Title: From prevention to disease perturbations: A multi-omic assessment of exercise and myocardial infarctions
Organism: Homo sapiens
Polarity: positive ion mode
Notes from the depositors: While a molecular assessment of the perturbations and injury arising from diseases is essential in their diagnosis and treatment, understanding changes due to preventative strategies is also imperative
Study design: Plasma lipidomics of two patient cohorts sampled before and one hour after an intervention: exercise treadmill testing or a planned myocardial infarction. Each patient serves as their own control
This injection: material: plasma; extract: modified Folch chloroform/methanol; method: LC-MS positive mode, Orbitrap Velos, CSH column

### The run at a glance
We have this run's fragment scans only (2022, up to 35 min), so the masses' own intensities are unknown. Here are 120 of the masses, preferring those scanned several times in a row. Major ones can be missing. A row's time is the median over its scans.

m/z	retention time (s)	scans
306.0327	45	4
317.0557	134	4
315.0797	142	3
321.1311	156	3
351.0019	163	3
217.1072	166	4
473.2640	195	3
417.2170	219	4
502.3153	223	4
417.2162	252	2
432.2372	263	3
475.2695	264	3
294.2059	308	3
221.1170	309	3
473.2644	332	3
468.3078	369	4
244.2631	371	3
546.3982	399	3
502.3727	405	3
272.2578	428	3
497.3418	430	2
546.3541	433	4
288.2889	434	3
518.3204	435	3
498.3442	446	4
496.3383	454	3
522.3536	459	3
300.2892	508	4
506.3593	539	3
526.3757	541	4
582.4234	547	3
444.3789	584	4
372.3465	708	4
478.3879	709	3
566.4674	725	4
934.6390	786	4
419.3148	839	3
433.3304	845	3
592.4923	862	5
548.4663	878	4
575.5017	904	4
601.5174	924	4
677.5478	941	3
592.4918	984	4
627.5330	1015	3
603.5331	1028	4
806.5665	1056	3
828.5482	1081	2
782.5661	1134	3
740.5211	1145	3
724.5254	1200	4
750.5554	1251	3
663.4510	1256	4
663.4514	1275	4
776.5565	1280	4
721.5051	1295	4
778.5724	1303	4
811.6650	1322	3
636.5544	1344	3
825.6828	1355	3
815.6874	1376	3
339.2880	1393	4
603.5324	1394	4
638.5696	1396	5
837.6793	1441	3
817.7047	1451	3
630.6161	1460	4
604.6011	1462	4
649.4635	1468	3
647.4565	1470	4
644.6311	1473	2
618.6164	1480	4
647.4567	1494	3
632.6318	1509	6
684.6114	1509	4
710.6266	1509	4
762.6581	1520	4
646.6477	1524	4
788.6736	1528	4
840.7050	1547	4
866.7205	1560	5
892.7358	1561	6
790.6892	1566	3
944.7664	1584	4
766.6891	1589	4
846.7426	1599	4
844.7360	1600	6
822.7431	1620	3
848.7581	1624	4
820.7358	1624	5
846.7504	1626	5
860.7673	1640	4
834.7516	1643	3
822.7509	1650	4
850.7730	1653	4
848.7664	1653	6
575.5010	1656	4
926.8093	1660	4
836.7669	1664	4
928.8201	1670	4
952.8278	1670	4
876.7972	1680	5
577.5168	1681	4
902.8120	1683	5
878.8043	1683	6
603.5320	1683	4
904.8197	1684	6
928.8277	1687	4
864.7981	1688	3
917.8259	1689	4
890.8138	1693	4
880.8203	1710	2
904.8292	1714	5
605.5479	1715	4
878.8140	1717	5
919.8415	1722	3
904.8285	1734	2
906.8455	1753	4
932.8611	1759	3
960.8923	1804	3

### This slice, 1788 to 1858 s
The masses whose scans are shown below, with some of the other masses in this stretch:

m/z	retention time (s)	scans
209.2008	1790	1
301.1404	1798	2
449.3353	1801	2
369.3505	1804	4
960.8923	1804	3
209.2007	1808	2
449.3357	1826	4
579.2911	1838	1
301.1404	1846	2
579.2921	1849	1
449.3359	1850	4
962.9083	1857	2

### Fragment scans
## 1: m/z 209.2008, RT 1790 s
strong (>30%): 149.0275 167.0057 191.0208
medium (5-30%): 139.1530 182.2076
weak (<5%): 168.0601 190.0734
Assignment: The ion is C13H25N2+. This scan alone may not settle the call. Much of the strong signal is not assigned to this ion.

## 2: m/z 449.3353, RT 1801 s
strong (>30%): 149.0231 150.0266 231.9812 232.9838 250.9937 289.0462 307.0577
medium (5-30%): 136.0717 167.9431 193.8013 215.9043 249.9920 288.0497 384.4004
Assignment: Best ion formula, uncertain: C26H45N2O4+. This scan alone may not settle the call. Much of the strong signal is not assigned to this ion.

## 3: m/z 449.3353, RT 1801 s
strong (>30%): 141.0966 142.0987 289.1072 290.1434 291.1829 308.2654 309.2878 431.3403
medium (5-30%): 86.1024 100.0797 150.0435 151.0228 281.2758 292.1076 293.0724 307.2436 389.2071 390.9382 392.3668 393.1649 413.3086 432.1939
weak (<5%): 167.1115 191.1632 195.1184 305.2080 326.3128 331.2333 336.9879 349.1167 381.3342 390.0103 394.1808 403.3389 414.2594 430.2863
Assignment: Best ion formula, uncertain: C26H45N2O4+. This scan alone may not settle the call. Much of the strong signal is not assigned to this ion.

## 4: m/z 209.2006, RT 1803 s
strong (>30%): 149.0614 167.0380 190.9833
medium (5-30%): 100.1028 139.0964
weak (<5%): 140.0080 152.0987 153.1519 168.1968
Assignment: The ion is C13H25N2+. This scan alone may not settle the call. Much of the strong signal is not assigned to this ion.

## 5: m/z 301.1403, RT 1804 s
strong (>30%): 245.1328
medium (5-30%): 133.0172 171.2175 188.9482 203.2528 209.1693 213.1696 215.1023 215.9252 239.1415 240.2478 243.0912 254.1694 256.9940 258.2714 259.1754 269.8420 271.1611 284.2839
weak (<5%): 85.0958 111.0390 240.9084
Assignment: Best ion formula, uncertain: C16H22NaO4+. This scan alone may not settle the call.

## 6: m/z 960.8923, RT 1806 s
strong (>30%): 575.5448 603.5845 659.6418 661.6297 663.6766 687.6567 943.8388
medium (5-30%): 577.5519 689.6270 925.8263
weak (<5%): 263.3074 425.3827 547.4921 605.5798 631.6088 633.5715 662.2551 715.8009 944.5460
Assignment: Best ion formula, uncertain: C61H118NO6+.

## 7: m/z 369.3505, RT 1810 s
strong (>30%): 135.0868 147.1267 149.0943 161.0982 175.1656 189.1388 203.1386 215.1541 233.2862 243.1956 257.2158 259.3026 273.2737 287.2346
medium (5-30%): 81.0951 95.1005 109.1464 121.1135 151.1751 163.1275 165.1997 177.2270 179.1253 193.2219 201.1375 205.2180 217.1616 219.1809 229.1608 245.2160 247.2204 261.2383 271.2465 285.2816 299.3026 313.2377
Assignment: The ion is C27H45+. This scan alone may not settle the call. Much of the strong signal is not assigned to this ion.

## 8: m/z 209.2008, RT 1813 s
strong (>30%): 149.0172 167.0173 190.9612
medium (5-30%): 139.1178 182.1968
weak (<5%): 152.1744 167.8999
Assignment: The ion is C13H25N2+. This scan alone may not settle the call. Much of the strong signal is not assigned to this ion.

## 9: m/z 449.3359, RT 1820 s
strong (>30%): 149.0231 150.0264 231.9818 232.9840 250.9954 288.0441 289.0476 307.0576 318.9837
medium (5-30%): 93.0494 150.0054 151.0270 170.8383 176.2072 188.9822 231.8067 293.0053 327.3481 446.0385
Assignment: Best ion formula, uncertain: C26H45N2O4+. This scan alone may not settle the call.

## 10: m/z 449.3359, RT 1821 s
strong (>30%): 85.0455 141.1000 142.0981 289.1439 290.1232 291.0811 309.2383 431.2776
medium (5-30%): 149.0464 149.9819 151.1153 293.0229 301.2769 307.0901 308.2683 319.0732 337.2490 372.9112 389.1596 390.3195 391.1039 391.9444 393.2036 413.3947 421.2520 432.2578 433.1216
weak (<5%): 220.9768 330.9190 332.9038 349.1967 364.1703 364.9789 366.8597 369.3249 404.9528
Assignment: Best ion formula, uncertain: C26H45N2O4+. This scan alone may not settle the call. Much of the strong signal is not assigned to this ion.

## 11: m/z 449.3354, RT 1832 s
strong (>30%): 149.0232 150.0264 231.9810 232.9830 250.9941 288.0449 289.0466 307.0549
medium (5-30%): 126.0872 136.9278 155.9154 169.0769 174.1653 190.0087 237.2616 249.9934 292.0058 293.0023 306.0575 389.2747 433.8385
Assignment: Best ion formula, uncertain: C26H45N2O4+. This scan alone may not settle the call.

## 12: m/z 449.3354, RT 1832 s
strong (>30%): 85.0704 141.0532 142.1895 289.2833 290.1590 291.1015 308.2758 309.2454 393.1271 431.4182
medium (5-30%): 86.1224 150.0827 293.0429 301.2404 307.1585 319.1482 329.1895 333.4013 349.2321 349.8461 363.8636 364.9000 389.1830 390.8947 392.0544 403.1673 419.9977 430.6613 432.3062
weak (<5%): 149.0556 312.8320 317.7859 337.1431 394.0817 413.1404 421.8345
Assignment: Best ion formula, uncertain: C26H45N2O4+. This scan alone may not settle the call. Much of the strong signal is not assigned to this ion.

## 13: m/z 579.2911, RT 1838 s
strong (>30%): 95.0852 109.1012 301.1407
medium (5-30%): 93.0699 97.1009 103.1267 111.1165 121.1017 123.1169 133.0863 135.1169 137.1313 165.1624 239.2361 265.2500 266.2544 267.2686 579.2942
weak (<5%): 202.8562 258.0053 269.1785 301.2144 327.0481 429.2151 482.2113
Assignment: Best ion formula, uncertain: C32H44NaO8+.
Assigned peaks: 93.0699 = C7H9+; 95.0852 = C7H11+; 97.1009 = C7H13+; 109.1012 = C8H13+; 111.1165 = C8H15+; 121.1017 = C9H13+; 123.1169 = C9H15+; 135.1169 = C10H15+; 137.1313 = C10H17+; 239.2361 = C16H31O+; 265.2500 = C16H34NaO+; 267.2686 = C18H35O+; 301.1407 = C16H22NaO4+; 579.2942 = C32H44NaO8+ precursor

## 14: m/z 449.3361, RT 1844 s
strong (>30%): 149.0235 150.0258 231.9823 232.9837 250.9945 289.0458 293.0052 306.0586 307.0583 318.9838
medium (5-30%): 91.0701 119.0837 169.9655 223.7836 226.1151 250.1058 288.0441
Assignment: Best ion formula, uncertain: C26H45N2O4+. This scan alone may not settle the call.

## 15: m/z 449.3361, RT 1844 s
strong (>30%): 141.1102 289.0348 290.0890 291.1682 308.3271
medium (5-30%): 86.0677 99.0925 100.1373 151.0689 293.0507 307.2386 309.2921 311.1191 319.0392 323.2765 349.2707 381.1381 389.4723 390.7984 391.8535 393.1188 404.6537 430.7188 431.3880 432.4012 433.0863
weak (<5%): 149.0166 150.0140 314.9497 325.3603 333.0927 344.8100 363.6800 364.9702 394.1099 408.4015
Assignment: Best ion formula, uncertain: C26H45N2O4+. This scan alone may not settle the call. Much of the strong signal is not assigned to this ion.

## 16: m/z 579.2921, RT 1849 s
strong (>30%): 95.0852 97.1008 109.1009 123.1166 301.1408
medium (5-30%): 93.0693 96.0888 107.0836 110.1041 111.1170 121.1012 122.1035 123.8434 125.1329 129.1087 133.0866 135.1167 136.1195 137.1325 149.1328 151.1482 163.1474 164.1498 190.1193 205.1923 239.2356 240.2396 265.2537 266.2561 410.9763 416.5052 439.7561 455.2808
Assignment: By mass alone: 163.1474 C12H19+, 151.1482 C11H19+, 149.1328 C11H17+, 137.1325 C10H17+, 135.1167 C10H15+, 125.1329 C9H17+, 123.1166 C9H15+, 121.1012 C9H13+, 111.1170 C8H15+, 109.1009 C8H13+, 97.1008 C7H13+, 95.0852 C7H11+, 93.0693 C7H9+. No confident formula. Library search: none.

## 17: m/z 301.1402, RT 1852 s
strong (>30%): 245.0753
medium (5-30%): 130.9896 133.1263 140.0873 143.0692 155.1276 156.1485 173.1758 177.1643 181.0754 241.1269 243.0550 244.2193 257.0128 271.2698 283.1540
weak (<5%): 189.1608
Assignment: The ion is C16H22NaO4+. This scan alone may not settle the call.

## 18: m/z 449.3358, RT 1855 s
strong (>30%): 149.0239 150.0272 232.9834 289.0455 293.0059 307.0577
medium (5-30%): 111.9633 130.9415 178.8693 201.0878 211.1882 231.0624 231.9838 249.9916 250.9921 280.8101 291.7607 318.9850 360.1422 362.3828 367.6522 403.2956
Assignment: Best ion formula, uncertain: C26H45N2O4+. This scan alone may not settle the call.

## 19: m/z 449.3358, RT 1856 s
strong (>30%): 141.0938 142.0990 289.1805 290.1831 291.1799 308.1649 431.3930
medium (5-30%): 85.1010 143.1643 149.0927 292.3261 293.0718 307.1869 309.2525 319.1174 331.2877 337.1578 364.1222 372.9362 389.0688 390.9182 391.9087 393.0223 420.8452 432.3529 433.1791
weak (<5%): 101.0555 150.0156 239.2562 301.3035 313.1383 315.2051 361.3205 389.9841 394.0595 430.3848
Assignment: Best ion formula, uncertain: C26H45N2O4+. This scan alone may not settle the call. Much of the strong signal is not assigned to this ion.

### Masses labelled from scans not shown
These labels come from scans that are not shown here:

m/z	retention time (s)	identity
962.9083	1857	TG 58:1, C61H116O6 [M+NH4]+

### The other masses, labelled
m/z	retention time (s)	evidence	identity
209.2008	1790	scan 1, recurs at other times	probably C13H25N2+ (the spectrum may be mixed) (perhaps background, or a peak's tail)
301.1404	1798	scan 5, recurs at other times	tentatively C16H22NaO4+ (perhaps background, or a peak's tail)
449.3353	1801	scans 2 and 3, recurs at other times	tentatively C26H45N2O4+ (the spectrum may be mixed) (perhaps background, or a peak's tail)
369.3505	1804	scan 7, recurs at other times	probably C27H45+ (the spectrum may be mixed) (perhaps background, or a peak's tail)
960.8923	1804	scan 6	tentatively C61H118NO6+
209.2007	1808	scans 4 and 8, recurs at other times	probably C13H25N2+ (the spectrum may be mixed) (perhaps background, or a peak's tail)
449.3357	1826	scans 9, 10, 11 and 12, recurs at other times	tentatively C26H45N2O4+ (perhaps background, or a peak's tail)
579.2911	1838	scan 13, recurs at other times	tentatively C32H44NaO8+ (perhaps background, or a peak's tail)
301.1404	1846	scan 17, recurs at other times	probably C16H22NaO4+ (perhaps background, or a peak's tail)
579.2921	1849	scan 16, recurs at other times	unknown (perhaps background, or a peak's tail)
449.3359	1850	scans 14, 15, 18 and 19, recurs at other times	tentatively C26H45N2O4+ (perhaps background, or a peak's tail)